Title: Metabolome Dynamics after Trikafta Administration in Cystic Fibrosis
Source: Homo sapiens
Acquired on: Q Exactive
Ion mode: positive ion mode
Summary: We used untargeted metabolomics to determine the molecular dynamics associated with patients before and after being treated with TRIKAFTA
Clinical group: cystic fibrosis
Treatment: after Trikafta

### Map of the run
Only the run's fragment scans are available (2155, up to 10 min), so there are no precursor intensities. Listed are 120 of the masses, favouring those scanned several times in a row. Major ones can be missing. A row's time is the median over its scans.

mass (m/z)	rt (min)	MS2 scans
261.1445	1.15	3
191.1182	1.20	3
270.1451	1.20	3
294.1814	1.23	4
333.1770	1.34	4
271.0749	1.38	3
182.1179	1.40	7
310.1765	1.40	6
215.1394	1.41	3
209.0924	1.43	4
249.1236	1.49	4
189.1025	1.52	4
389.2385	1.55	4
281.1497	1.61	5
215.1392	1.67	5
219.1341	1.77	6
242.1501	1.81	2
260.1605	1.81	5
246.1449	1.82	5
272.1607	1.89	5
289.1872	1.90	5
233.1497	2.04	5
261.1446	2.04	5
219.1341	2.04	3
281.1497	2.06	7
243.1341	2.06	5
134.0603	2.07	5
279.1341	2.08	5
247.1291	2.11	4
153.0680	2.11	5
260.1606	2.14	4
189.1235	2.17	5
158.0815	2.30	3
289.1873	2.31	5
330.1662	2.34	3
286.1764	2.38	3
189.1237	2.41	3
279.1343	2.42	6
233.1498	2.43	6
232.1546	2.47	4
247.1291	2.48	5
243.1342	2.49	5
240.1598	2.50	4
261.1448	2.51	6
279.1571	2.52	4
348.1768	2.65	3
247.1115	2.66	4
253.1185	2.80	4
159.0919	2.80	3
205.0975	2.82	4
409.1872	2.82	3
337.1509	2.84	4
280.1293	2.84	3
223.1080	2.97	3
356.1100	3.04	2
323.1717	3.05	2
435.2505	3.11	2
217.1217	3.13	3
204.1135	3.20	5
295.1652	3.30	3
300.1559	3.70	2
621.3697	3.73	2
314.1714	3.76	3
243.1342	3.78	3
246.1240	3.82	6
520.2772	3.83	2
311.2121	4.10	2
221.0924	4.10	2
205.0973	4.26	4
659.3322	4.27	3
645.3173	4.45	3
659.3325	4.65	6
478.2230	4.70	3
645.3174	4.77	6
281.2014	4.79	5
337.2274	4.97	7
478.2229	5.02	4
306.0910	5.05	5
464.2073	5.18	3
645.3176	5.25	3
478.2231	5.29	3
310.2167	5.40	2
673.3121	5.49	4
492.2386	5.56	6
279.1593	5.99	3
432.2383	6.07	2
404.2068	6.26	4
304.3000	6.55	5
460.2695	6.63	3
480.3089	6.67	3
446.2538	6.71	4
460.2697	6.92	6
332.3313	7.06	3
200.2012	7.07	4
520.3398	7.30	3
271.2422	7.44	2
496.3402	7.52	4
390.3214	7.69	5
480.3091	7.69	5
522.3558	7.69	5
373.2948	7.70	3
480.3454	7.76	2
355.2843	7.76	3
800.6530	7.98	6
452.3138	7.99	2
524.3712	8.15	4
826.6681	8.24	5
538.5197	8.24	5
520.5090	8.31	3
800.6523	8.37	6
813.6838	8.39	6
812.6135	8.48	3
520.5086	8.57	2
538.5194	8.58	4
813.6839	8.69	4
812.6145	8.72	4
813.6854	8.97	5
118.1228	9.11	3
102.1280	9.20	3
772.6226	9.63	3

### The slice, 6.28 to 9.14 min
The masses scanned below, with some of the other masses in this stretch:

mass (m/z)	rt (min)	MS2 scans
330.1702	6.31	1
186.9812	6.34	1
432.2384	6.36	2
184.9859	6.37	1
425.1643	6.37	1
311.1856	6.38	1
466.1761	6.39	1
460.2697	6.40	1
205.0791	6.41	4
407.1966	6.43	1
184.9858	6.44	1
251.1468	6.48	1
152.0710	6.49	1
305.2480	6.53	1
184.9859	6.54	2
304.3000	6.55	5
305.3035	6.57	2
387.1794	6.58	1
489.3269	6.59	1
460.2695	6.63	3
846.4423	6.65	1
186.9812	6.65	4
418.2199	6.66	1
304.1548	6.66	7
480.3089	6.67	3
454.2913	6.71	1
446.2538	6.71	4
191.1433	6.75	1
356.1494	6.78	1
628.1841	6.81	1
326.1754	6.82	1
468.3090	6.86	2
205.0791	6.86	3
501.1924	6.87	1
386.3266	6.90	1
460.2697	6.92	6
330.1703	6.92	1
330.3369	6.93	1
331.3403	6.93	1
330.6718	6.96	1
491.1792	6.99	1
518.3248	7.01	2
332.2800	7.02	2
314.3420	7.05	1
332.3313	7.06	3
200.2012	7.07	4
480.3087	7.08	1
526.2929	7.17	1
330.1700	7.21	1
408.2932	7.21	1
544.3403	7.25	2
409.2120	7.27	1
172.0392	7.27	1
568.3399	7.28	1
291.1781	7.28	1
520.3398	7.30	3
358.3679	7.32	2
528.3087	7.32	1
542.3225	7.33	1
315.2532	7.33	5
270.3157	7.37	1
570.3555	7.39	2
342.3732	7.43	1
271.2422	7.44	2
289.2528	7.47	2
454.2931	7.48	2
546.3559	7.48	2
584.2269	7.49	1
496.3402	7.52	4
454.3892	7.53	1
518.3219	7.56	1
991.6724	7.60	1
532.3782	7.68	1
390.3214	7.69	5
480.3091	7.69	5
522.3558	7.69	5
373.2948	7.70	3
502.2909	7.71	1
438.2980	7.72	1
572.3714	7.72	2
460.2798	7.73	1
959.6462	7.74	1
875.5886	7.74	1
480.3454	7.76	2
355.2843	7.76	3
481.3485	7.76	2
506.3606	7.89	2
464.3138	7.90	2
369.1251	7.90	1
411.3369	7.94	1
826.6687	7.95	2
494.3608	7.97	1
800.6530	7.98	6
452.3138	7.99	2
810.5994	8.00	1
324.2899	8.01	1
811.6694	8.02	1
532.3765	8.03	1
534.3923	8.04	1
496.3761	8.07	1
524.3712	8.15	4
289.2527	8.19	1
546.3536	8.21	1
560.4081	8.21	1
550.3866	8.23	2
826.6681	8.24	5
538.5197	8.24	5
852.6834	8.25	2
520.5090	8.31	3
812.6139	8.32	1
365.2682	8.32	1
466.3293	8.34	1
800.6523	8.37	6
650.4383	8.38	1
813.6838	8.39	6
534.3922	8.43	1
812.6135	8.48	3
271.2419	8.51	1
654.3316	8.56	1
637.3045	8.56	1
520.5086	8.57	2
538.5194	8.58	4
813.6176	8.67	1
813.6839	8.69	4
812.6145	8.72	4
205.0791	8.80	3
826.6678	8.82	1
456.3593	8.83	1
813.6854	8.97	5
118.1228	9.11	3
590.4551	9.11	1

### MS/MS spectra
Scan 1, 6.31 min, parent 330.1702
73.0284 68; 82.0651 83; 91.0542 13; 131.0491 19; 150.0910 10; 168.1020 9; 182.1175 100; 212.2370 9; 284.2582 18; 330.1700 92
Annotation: [M+H]+ of C19H23NO4; a weak lead is Methylecgonine cinnamate, COC(=O)C1C(OC(=O)C=Cc2ccccc2)CC2CCC1N2C or something close to it. (p = 0.52). Class: Cinnamic acids and derivatives.
Candidates for C19H23NO4 [M+H]+, with the chance of each:
Methylecgonine cinnamate, COC(=O)C1C(OC(=O)C=Cc2ccccc2)CC2CCC1N2C (0.29)
not listed (0.71)

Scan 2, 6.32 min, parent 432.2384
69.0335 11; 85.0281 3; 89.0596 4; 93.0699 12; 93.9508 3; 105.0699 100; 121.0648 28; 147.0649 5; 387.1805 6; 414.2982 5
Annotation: Assigned ions: 121.0648 C8H9O+, 105.0699 C8H9+, 93.0699 C7H9+, 69.0335 C4H5O+. Best ion formula, uncertain: C24H34NO6+. (p = 0.85)

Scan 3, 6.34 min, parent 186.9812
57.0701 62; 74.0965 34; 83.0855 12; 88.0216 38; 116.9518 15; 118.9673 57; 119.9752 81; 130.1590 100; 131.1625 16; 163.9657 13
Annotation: Likely inorganic or metal-containing ion. This scan alone may not settle the call. (p = 0.78)

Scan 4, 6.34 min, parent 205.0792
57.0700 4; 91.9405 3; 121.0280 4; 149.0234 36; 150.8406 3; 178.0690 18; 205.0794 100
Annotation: Losses from the precursor: HCN to 178.0690.

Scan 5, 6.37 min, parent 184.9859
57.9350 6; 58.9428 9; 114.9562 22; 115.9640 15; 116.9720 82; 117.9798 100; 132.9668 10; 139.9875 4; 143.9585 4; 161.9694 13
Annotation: Likely inorganic or metal-containing ion. (p = 0.80)

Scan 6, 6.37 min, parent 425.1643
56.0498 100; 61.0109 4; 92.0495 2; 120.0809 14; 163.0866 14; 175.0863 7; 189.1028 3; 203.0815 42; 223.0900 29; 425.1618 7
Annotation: Tentative formulas, best first: C22H25N4O3S+, score 0.72. Top candidate: [M+H]+ of C22H24N4O3S. Assuming C22H25N4O3S+: assigned product ions: 203.0815 C11H11N2O2+, 56.0498 C3H6N+.

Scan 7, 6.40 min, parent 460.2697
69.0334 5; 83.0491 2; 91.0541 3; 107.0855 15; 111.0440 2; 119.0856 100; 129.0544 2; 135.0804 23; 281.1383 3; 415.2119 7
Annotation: Best ion formula, uncertain: C26H38NO6+. This scan alone may not settle the call. (p = 0.70)

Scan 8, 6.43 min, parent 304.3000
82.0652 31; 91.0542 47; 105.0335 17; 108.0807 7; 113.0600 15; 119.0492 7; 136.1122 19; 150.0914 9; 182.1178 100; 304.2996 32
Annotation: The ion is C21H38N+. This scan alone may not settle the call.

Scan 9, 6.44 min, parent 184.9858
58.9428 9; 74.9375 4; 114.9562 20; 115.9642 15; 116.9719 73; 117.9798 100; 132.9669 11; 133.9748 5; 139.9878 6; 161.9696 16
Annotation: Likely inorganic or metal-containing ion. (p = 0.80)

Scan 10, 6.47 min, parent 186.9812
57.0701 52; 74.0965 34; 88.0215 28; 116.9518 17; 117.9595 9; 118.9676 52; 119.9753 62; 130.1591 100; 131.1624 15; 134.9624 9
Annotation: Likely inorganic or metal-containing ion. This scan alone may not settle the call. (p = 0.78)

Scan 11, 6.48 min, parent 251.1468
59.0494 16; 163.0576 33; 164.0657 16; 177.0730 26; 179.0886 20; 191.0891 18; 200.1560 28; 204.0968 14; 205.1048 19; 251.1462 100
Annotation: Best ion formula, uncertain: C15H23OS+. (p = 0.87)

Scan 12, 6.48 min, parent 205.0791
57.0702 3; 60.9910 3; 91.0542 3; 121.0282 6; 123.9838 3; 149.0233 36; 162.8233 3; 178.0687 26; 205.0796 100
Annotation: Losses from the precursor: HCN to 178.0687. Fragments with one fitting formula: 91.0542 C7H7+.

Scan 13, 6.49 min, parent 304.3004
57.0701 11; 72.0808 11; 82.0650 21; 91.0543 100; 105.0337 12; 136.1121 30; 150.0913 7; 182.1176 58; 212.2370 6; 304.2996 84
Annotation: Ion C21H38N+, likely [M]+ of C21H38N; structure open. This scan alone may not settle the call. (p = 0.84)

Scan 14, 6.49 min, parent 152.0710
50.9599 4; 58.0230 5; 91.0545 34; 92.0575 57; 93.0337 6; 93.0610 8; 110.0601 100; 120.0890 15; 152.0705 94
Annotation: Losses from the precursor: C2H2O to 110.0601. Ion C8H10NO2+, likely [M+H]+ of C8H9NO2; structure open. (p = 0.84).
Candidates for C8H9NO2 [M+H]+, with the chance of each:
N-[(E)-2-(furan-3-yl)ethenyl]acetamide, CC(=O)NC=Cc1ccoc1 (0.11)
Acetaminophen, CC(=O)Nc1ccc(O)cc1 (0.04)
not listed (0.85)

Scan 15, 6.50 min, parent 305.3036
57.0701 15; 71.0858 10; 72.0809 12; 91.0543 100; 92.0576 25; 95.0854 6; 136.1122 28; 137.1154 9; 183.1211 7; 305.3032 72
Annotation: Ion C21H38N+, likely [M]+ of C21H38N; structure open. What was isolated is the M+1 isotope of that ion. (p = 0.84)

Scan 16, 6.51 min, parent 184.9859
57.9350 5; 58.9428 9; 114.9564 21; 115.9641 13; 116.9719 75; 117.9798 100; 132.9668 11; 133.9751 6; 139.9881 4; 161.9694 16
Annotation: Likely inorganic or metal-containing ion. (p = 0.80)

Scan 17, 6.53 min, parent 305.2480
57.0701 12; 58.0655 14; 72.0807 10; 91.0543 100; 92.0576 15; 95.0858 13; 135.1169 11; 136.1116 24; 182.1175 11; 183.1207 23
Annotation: Fragment formulas: 95.0858 C7H11+, 91.0543 C7H7+, 57.0701 C4H9+. The ion is C20H33O2+. (p = 0.91).
Candidates for C20H32O2 [M+H]+, with the chance of each:
5-phenylpentyl nonanoate, CCCCCCCCC(=O)OCCCCCc1ccccc1 (0.09)
4-phenylbutyl decanoate, CCCCCCCCCC(=O)OCCCCc1ccccc1 (0.04)
CCOC(=O)CCCCCCCCCCCc1ccccc1 (in silico) (0.03)
not listed (0.84)

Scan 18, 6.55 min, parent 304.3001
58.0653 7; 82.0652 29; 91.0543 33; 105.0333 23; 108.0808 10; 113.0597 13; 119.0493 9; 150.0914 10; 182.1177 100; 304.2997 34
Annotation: The ion is C21H38N+. This scan alone may not settle the call.

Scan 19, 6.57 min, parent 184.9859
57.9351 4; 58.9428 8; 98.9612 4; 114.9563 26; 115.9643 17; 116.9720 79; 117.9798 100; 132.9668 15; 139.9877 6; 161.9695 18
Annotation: Likely inorganic or metal-containing ion. (p = 0.80)

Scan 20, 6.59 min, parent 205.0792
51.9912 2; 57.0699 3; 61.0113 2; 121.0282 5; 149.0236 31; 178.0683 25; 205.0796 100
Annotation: Losses from the precursor: HCN to 178.0683.

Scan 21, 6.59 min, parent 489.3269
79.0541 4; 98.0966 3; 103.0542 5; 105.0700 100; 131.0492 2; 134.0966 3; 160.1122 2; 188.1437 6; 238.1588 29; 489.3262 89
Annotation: Fragments with one fitting formula: 105.0700 C8H9+, 103.0542 C8H7+. Tentative formulas, best first: C35H41N2+, score 0.75.

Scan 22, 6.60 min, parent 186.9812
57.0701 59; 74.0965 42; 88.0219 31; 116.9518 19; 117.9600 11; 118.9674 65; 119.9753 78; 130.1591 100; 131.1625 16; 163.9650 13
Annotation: Likely inorganic or metal-containing ion. This scan alone may not settle the call. (p = 0.78)

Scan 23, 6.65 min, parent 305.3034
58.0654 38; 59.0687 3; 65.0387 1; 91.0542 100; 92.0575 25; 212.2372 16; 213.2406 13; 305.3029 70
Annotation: Benzododecinium, CCCCCCCCCCCC[N+](C)(C)Cc1ccccc1 or a close isomer (C21H38N, [M]+). (p = 0.92) Class: Benzene and substituted derivatives. What was isolated is the M+1 isotope of that ion.

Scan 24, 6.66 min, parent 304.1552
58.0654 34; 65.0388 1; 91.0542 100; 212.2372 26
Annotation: [M+H]+ of C17H21NO4, probably Cocaine, COC(=O)C1C(OC(=O)c2ccccc2)CC2CCC1N2C. (p = 0.83). Class: Benzene and substituted derivatives. This scan alone may not settle the call.
Candidates for C17H21NO4 [M+H]+, with the chance of each:
Cocaine, COC(=O)C1C(OC(=O)c2ccccc2)CC2CCC1N2C (0.83)
not listed (0.17)

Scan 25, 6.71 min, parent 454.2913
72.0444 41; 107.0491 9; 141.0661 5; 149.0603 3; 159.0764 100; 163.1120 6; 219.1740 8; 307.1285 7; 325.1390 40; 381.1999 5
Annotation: Ion C23H40N3O6+, likely [M+NH4]+ of C23H36N2O6; structure open. (p = 0.95). Class: Carboxylic acids and derivatives.
Candidates for C23H36N2O6 [M+NH4]+, with the chance of each:
CC(C)(C)c1cc(CCC(=O)OCCNC(=O)C(=O)NCCO)cc(C(C)(C)C)c1O (in silico) (0.23)
not listed (0.77)

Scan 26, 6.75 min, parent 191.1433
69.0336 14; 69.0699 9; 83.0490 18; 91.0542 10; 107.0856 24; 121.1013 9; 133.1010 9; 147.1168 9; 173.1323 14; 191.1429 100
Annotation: Assigned product ions: 173.1323 C13H17+, 121.1013 C9H13+, 107.0856 C8H11+, 91.0542 C7H7+, 83.0490 C5H7O+, 69.0336 C4H5O+. Ion C13H19O+, likely [M+H]+ of C13H18O; structure open. (p = 0.71).
Candidates for C13H18O [M+H]+, with the chance of each:
4-[(E)-but-2-enylidene]-3,5,5-trimethylcyclohex-2-en-1-one, CC=CC=C1C(C)=CC(=O)CC1(C)C (0.28)
Damascenone, CC=CC(=O)C1=C(C)C=CCC1(C)C (0.26)
1,5,9-trimethylbicyclo[4.3.1]deca-4,8-dien-3-one, CC1=CC(=O)CC2(C)CC1CC=C2C (0.04)
4,8,8a-trimethyl-1,4a,5,6-tetrahydronaphthalen-2-one, CC1=CC(=O)CC2(C)C(C)=CCCC12 (0.04)
5,5,7-trimethyl-3,4,4a,6-tetrahydronaphthalen-2-one, CC1=CC2=CC(=O)CCC2C(C)(C)C1 (0.03)
not listed (0.35)

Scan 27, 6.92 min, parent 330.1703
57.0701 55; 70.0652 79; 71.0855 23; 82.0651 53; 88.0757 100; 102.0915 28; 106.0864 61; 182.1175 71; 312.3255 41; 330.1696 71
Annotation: Assigned product ions: 182.1175 C10H16NO2+, 106.0864 C4H12NO2+, 88.0757 C4H10NO+, 70.0652 C4H8N+. Tentatively Methylecgonine cinnamate, COC(=O)C1C(OC(=O)C=Cc2ccccc2)CC2CCC1N2C (C19H23NO4, [M+H]+). (p = 0.57).
Candidates for C19H23NO4 [M+H]+, with the chance of each:
Methylecgonine cinnamate, COC(=O)C1C(OC(=O)C=Cc2ccccc2)CC2CCC1N2C (0.57)
not listed (0.43)

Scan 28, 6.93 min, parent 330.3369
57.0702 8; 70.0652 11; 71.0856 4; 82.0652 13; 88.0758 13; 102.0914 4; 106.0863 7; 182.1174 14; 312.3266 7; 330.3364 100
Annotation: Losses from the precursor: H2O to 312.3266. Assigned product ions: 312.3266 C20H42NO+, 57.0702 C4H9+. The ion is C20H44NO2+. (p = 1.00)

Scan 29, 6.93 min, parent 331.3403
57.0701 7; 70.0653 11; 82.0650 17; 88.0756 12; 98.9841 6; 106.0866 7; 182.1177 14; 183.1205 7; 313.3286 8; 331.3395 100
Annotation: Losses from the precursor: H2O to 313.3286. The ion is C20H44NO2+. What was isolated is the M+1 isotope of that ion.

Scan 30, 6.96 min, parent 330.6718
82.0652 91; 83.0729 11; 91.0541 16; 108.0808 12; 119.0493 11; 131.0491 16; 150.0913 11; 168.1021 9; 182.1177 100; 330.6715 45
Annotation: Fragments with one fitting formula: 108.0808 C7H10N+, 91.0541 C7H7+, 82.0652 C5H8N+.

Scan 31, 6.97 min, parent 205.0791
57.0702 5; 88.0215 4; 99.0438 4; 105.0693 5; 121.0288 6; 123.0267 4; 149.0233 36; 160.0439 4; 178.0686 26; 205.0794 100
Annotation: Losses from the precursor: HCN to 178.0686. Fragments with one fitting formula: 105.0693 C8H9+.

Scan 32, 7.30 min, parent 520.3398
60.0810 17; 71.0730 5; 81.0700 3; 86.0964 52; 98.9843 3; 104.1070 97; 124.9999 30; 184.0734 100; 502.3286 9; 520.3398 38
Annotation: LPC 18:2, C26H50NO7P, [M+H]+; lysophosphatidylcholine by its class-specific fragments.

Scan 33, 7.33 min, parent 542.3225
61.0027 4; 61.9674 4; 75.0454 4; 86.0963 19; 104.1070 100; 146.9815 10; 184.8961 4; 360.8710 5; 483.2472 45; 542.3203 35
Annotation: Elutes with scan 32, and the two masses fit one molecule, C26H50NO7P, as [M+H]+ there and [M+Na]+ here. That would make the ion C26H50NNaO7P+.

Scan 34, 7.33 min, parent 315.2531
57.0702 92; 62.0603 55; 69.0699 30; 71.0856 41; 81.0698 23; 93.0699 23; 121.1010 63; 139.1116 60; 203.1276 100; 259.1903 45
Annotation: Fragments: 203.1276 C10H19O4+, 121.1010 C9H13+, 57.0702 C4H9+. Ion C18H35O4+, likely [M+H]+ of C18H34O4; structure open. (p = 0.94).
Candidates for C18H34O4 [M+H]+, with the chance of each:
10-(2-ethylhexoxy)-10-oxodecanoic acid, CCCCC(CC)COC(=O)CCCCCCCCC(=O)O (0.13)
Dibutyl sebacate, CCCCOC(=O)CCCCCCCCC(=O)OCCCC (0.10)
10-octoxy-10-oxodecanoic acid, CCCCCCCCOC(=O)CCCCCCCCC(=O)O (0.05)
not listed (0.72)

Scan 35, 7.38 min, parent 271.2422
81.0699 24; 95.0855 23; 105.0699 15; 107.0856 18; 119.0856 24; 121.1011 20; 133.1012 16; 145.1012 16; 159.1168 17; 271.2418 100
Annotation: The ion is C20H31+. (p = 1.00)

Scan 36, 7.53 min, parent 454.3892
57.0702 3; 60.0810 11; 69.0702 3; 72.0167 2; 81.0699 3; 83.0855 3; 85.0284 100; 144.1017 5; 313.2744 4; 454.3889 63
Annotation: The ion is C27H52NO4+. (p = 1.00) Class: Fatty Acyls.

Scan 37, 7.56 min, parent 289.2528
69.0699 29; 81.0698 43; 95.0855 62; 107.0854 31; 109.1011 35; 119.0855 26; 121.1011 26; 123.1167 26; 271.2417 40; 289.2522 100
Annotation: Assigned product ions: 271.2417 C20H31+, 109.1011 C8H13+, 107.0854 C8H11+, 95.0855 C7H11+, 81.0698 C6H9+, 69.0699 C5H9+. Ion C20H33O+, likely [M+H]+ of C20H32O; structure open. (p = 0.80)

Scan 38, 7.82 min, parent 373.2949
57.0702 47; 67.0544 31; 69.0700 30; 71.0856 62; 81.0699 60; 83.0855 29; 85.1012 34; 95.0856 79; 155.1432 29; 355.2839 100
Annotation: [M+H]+ of MG 18:1;O, C21H40O5. (p = 0.91)

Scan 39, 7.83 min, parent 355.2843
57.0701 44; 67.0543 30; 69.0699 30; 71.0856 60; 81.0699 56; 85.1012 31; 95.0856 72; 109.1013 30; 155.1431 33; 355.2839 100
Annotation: Elutes with scan 38, and the two masses fit one molecule, C21H40O5, as [M+H]+ there and [M+H-H2O]+ here. That would make the ion C21H39O4+.

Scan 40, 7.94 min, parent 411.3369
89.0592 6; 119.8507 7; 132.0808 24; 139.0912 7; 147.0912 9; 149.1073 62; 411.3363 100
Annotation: Fragments with one fitting formula: 149.1073 C9H13N2+, 147.0912 C9H11N2+, 132.0808 C9H10N+. Tentative formulas, best first: C27H43N2O+, score 0.74. Top candidate: [M+H]+ of C27H42N2O.

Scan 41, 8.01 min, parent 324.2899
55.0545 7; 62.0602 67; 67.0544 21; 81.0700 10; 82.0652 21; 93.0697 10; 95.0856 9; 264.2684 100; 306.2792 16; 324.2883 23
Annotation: Lipid: NAE 18:2 (C20H37NO2, [M+H]+).

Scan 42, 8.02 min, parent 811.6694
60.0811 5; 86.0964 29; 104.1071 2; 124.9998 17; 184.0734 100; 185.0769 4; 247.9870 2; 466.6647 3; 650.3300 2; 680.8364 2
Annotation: Level 3: SM 42:3;O2 | C47H91N2O6P | [M+H]+.

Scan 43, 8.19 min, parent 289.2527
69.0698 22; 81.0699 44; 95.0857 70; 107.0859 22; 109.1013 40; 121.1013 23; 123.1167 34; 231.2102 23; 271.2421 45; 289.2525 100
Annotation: The ion is C20H33O+. (p = 1.00)

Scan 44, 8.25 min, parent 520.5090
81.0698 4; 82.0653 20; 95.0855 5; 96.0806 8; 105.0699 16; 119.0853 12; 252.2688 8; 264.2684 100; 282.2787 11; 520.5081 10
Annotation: Lipid: Cer 18:1;O2/16:0 (C34H67NO3, [M+H-H2O]+).

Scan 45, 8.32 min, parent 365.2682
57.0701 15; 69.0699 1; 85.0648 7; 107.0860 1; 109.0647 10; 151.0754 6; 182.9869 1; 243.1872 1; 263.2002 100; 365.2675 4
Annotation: The ion is C22H37O4+. (p = 0.95)

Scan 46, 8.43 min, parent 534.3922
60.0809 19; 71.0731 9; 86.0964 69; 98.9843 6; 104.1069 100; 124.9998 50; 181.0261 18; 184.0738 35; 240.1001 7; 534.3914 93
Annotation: Fragment formulas: 104.1069 C5H14NO+, 86.0964 C5H12N+. A weak lead: LPC O-20:2, C28H56NO6P, [M+H]+. (p = 0.63)

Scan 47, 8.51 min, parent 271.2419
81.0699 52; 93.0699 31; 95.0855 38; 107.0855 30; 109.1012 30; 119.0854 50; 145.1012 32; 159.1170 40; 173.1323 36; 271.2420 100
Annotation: The ion is C20H31+. (p = 1.00)

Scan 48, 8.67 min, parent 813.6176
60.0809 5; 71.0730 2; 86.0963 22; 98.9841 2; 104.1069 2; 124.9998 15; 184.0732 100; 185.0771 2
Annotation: A weak lead: PC 38:3, C46H86NO8P, [M+H]+. What was isolated is the M+1 isotope of that ion. (p = 0.63)

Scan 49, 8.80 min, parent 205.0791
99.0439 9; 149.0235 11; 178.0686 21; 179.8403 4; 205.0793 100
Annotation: Losses from the precursor: HCN to 178.0686. Best ion formula, uncertain: C11H13N2S+. This scan alone may not settle the call.

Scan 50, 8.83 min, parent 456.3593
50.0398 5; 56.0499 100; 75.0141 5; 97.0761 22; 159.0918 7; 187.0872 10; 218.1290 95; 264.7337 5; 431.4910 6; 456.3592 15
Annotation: Tentative formulas, best first: C28H46N3O2+, score 0.70. Top candidate: [M+H]+ of C28H45N3O2. Assuming C28H46N3O2+: fragments: 218.1290 C12H16N3O+, 187.0872 C11H11N2O+, 97.0761 C5H9N2+, 56.0499 C3H6N+.

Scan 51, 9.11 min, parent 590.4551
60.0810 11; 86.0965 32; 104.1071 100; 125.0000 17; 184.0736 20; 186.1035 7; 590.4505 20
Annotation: Fragment formulas: 184.0736 C5H15NO4P+, 125.0000 C2H6O4P+, 104.1071 C5H14NO+, 86.0965 C5H12N+. The ion is C32H65NO6P+. (p = 0.98)

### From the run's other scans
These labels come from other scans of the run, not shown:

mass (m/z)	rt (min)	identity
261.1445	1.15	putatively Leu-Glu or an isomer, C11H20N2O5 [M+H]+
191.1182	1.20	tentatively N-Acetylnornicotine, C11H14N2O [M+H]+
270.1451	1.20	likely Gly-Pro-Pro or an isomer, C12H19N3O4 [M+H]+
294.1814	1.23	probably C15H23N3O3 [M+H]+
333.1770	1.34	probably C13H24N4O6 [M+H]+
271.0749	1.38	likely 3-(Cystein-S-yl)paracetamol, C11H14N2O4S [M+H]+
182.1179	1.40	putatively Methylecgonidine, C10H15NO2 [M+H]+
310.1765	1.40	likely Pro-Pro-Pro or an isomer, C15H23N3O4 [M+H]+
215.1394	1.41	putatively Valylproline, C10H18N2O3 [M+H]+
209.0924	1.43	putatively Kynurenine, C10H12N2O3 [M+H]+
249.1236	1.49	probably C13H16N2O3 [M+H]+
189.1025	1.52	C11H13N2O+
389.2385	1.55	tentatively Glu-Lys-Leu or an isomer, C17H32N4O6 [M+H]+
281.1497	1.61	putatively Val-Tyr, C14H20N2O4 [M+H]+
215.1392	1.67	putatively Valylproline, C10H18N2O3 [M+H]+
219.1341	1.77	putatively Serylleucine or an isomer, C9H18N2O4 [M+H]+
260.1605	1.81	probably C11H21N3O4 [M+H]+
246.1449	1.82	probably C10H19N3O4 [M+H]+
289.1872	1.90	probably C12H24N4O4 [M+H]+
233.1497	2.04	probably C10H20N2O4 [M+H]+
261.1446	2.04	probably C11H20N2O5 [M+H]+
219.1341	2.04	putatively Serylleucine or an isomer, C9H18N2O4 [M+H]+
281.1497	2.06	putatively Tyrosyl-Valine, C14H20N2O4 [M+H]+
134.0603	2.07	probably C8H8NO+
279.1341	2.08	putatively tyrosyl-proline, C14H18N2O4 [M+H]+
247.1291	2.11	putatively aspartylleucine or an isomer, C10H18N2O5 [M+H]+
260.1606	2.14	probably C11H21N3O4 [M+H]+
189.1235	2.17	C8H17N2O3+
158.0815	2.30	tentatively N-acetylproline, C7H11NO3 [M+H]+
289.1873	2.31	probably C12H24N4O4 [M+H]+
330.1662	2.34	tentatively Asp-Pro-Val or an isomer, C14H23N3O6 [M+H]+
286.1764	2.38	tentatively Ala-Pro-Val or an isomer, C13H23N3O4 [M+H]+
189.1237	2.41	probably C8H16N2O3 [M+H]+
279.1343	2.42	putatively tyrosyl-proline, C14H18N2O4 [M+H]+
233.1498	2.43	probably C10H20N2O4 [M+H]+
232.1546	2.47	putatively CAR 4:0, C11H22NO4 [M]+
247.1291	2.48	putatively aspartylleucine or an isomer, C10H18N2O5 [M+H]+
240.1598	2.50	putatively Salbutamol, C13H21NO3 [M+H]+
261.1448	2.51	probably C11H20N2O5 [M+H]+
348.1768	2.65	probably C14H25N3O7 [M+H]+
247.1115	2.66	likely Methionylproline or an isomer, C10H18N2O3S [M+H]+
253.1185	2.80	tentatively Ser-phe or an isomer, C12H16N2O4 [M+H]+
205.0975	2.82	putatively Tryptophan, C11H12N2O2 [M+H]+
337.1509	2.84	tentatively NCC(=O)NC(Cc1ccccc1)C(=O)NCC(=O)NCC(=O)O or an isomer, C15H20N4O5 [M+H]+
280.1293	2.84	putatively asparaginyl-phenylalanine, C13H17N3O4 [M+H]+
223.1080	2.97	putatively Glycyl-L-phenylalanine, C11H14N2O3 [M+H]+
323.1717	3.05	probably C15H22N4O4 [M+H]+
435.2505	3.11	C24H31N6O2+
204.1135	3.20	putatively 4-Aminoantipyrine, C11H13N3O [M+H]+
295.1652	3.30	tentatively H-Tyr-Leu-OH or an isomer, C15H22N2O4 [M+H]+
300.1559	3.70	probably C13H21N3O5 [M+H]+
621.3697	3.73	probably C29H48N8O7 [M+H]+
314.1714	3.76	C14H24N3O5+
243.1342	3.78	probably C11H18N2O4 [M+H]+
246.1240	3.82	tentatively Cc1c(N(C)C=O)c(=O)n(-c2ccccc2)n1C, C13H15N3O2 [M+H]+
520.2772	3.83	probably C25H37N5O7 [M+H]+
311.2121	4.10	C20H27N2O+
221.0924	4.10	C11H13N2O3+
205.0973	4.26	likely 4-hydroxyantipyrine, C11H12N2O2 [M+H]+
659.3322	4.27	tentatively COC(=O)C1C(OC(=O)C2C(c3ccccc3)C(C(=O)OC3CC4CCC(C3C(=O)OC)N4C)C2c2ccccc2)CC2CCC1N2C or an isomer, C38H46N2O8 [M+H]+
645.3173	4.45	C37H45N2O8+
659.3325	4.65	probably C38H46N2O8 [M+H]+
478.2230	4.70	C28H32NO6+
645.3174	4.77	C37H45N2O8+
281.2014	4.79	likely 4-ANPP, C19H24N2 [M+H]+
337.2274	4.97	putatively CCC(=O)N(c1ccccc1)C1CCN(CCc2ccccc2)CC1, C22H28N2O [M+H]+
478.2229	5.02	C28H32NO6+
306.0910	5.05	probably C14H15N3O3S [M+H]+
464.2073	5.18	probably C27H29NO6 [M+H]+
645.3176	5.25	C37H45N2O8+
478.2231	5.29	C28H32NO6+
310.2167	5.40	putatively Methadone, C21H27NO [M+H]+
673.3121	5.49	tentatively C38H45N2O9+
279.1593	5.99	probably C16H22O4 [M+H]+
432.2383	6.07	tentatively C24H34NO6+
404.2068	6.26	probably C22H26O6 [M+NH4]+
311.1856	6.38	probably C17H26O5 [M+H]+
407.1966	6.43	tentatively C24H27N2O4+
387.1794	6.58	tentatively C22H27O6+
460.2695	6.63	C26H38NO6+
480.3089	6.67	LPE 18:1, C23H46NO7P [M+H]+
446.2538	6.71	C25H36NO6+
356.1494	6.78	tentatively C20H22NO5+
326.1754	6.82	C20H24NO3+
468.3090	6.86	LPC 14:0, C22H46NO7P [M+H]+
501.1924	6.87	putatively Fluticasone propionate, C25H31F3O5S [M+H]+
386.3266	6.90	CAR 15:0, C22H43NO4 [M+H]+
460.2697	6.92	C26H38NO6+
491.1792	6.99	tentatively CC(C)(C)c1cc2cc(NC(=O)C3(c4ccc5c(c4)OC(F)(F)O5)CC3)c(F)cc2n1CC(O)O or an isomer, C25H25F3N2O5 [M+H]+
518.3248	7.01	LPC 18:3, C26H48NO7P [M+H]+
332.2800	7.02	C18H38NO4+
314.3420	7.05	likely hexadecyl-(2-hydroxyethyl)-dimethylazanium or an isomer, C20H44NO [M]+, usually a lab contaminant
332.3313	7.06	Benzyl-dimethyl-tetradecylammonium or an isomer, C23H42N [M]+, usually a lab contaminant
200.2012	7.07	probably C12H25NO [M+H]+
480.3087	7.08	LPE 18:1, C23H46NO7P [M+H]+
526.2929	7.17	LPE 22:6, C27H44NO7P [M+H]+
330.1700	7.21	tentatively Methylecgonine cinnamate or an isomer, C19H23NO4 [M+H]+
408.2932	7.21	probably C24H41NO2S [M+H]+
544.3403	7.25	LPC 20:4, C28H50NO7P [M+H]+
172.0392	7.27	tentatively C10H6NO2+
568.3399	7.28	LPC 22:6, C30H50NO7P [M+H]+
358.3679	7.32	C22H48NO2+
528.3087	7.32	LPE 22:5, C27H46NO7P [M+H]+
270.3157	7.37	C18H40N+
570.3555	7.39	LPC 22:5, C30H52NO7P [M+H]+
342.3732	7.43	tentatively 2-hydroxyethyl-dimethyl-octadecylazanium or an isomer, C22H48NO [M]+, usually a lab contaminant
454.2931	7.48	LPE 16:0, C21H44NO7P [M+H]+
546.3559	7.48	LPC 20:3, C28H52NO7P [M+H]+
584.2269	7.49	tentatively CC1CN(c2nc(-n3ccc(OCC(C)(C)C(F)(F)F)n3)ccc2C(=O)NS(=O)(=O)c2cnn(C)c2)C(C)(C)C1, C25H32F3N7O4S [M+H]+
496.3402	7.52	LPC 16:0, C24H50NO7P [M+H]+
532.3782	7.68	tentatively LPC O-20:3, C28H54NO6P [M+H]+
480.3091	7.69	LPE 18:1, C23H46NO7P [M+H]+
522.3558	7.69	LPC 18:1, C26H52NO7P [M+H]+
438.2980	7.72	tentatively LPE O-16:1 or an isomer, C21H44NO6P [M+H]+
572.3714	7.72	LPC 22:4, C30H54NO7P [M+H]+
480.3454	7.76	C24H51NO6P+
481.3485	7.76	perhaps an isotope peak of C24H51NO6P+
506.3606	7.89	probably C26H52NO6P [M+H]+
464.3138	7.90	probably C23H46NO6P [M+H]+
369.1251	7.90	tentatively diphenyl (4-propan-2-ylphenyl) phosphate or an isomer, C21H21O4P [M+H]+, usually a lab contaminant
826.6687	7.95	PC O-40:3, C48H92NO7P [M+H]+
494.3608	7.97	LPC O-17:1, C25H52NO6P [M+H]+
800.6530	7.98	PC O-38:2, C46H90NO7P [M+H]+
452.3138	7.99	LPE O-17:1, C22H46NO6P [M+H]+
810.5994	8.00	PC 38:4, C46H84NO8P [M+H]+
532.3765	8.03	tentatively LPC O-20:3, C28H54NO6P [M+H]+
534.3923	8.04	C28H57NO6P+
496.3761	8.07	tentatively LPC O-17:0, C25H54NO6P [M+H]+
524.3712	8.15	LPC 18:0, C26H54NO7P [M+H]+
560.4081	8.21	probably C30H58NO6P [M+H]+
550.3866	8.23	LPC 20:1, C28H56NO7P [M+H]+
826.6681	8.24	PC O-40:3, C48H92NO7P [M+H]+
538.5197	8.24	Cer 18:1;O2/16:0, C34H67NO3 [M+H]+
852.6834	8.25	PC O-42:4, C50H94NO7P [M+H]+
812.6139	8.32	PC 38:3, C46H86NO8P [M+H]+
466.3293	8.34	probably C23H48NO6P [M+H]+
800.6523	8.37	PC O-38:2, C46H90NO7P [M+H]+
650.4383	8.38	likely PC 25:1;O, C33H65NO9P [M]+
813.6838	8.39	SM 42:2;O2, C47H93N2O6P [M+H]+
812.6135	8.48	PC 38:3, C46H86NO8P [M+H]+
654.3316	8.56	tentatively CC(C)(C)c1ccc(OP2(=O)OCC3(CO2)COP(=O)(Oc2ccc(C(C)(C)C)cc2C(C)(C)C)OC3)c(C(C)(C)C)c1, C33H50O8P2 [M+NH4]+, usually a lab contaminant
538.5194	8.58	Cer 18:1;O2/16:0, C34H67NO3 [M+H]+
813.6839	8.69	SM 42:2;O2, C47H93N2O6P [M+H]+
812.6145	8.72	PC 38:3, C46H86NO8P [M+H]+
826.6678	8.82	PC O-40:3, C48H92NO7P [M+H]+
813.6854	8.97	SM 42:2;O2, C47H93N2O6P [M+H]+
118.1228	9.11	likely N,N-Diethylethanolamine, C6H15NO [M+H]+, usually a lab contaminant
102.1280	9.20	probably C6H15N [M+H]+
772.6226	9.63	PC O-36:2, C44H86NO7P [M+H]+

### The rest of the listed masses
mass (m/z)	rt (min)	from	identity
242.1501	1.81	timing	probably [M+H-H2O]+ of the molecule that gives 260.1605 (C11H21N3O4)
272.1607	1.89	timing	probably [M+H-NH3]+ of the molecule that gives 289.1872 (C12H24N4O4)
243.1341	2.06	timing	probably [M+H-NH3]+ of the molecule that gives 260.1606 (C11H21N3O4)
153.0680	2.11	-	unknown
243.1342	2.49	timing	probably [M+H-H2O]+ of the molecule that gives 261.1448 (C11H20N2O5)
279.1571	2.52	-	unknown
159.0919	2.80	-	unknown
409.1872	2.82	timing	probably [2M+H]+ of the molecule that gives 205.0975 (putatively Tryptophan)
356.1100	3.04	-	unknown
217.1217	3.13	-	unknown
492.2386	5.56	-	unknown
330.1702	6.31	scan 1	tentatively Methylecgonine cinnamate or an isomer, C19H23NO4 [M+H]+
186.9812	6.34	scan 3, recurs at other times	probably an inorganic or metal-containing ion (perhaps background, or a peak's tail)
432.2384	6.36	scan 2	tentatively C24H34NO6+
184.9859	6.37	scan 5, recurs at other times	probably an inorganic or metal-containing ion (perhaps background, or a peak's tail)
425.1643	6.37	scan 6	unknown
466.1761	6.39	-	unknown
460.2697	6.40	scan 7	tentatively C26H38NO6+
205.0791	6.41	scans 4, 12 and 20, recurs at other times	unknown (perhaps background, or a peak's tail)
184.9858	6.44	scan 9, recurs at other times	probably an inorganic or metal-containing ion (perhaps background, or a peak's tail)
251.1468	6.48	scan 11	tentatively C15H23OS+
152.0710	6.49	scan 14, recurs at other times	probably C8H9NO2 [M+H]+ (perhaps background, or a peak's tail)
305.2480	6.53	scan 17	C20H33O2+
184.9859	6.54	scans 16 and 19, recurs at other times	probably an inorganic or metal-containing ion (perhaps background, or a peak's tail)
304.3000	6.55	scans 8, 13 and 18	probably C21H38N [M]+
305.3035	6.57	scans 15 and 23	perhaps an isotope peak of C21H38N+
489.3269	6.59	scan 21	unknown
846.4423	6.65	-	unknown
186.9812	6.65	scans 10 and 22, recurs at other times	probably an inorganic or metal-containing ion (perhaps background, or a peak's tail)
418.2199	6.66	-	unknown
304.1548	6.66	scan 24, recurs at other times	likely Cocaine, C17H21NO4 [M+H]+ (perhaps background, or a peak's tail)
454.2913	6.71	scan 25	probably C23H36N2O6 [M+NH4]+
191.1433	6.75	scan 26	probably C13H18O [M+H]+
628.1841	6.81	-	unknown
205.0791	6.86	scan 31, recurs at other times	unknown (perhaps background, or a peak's tail)
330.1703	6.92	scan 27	tentatively Methylecgonine cinnamate, C19H23NO4 [M+H]+
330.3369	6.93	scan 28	C20H44NO2+
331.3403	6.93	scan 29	perhaps an isotope peak of C20H44NO2+
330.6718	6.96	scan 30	unknown
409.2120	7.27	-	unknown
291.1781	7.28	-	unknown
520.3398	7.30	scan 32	LPC 18:2, C26H50NO7P [M+H]+
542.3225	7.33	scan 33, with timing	probably [M+Na]+ of the molecule that gives 520.3398 (LPC 18:2)
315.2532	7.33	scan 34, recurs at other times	probably C18H34O4 [M+H]+ (perhaps background, or a peak's tail)
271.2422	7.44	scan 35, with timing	probably [M+H-H2O]+ of the molecule that gives 289.2528 (C20H32O)
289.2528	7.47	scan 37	probably C20H32O [M+H]+
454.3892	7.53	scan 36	C27H52NO4+
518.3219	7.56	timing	probably [M+Na]+ of the molecule that gives 496.3402 (LPC 16:0)
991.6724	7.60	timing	probably [2M+H]+ of the molecule that gives 496.3402 (LPC 16:0)
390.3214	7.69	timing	probably [M+NH4]+ of the molecule that gives 373.2948 (MG 18:1;O)
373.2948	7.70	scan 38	MG 18:1;O, C21H40O5 [M+H]+
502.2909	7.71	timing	probably [M+Na]+ of the molecule that gives 480.3091 (LPE 18:1)
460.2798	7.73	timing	probably [M+Na]+ of the molecule that gives 438.2980 (tentatively LPE O-16:1 or an isomer)
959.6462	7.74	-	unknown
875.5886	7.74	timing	probably [2M+H]+ of the molecule that gives 438.2980 (tentatively LPE O-16:1 or an isomer)
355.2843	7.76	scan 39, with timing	probably [M+H-H2O]+ of the molecule that gives 373.2948 (MG 18:1;O)
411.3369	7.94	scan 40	unknown
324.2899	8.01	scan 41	NAE 18:2, C20H37NO2 [M+H]+
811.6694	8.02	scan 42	SM 42:3;O2, C47H91N2O6P [M+H]+
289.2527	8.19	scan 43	C20H33O+
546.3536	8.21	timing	probably [M+Na]+ of the molecule that gives 524.3712 (LPC 18:0)
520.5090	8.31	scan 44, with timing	probably [M+H-H2O]+ of the molecule that gives 538.5197 (Cer 18:1;O2/16:0)
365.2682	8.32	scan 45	C22H37O4+
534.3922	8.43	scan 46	tentatively LPC O-20:2, C28H56NO6P [M+H]+
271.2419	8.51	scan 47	C20H31+
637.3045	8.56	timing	probably [M+H]+ of the molecule that gives 654.3316 (C33H50O8P2), usually a lab contaminant
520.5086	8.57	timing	probably [M+H-H2O]+ of the molecule that gives 538.5194 (Cer 18:1;O2/16:0)
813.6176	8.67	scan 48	perhaps an isotope peak of C46H87NO8P+
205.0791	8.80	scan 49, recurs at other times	tentatively C11H13N2S+ (perhaps background, or a peak's tail)
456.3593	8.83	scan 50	unknown
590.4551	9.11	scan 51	C32H65NO6P+

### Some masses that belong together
- At 1.81 min, 2 masses probably come from one molecule, C11H21N3O4: 260.1605 [M+H]+ and 242.1501 [M+H-H2O]+.
- At 1.90 min, 2 masses probably come from one molecule, C12H24N4O4: 289.1872 [M+H]+ and 272.1607 [M+H-NH3]+.
- At 2.14 min, 2 masses probably come from one molecule, C11H21N3O4: 260.1606 [M+H]+ and 243.1341 [M+H-NH3]+.
- At 2.51 min, 2 masses probably come from one molecule, C11H20N2O5: 261.1448 [M+H]+ and 243.1342 [M+H-H2O]+.
- At 2.82 min, 2 masses probably come from one molecule, putatively Tryptophan (C11H12N2O2): 205.0975 [M+H]+ and 409.1872 [2M+H]+.
- At 7.30 min, 2 masses probably come from one molecule, LPC 18:2 (C26H50NO7P): 520.3398 [M+H]+ and 542.3225 [M+Na]+.
- At 7.47 min, 2 masses probably come from one molecule, C20H32O: 289.2528 [M+H]+ and 271.2422 [M+H-H2O]+.
- At 7.52 min, 3 masses probably come from one molecule, LPC 16:0 (C24H50NO7P): 496.3402 [M+H]+, 518.3219 [M+Na]+ and 991.6724 [2M+H]+.
- At 7.69 min, 2 masses probably come from one molecule, LPE 18:1 (C23H46NO7P): 480.3091 [M+H]+ and 502.2909 [M+Na]+.
- At 7.70 min, 3 masses probably come from one molecule, MG 18:1;O (C21H40O5): 373.2948 [M+H]+, 390.3214 [M+NH4]+ and 355.2843 [M+H-H2O]+.
- At 7.72 min, 3 masses probably come from one molecule, tentatively LPE O-16:1 or an isomer (C21H44NO6P): 438.2980 [M+H]+, 460.2798 [M+Na]+ and 875.5886 [2M+H]+.
- At 8.15 min, 2 masses probably come from one molecule, LPC 18:0 (C26H54NO7P): 524.3712 [M+H]+ and 546.3536 [M+Na]+.
- At 8.24 min, 2 masses probably come from one molecule, Cer 18:1;O2/16:0 (C34H67NO3): 538.5197 [M+H]+ and 520.5090 [M+H-H2O]+.
- At 8.56 min, 2 masses probably come from one molecule, tentatively CC(C)(C)c1ccc(OP2(=O)OCC3(CO2)COP(=O)(Oc2ccc(C(C)(C)C)cc2C(C)(C)C)OC3)c(C(C)(C)C)c1 (C33H50O8P2), usually a lab contaminant: 654.3316 [M+NH4]+ and 637.3045 [M+H]+.
- At 8.58 min, 2 masses probably come from one molecule, Cer 18:1;O2/16:0 (C34H67NO3): 538.5194 [M+H]+ and 520.5086 [M+H-H2O]+.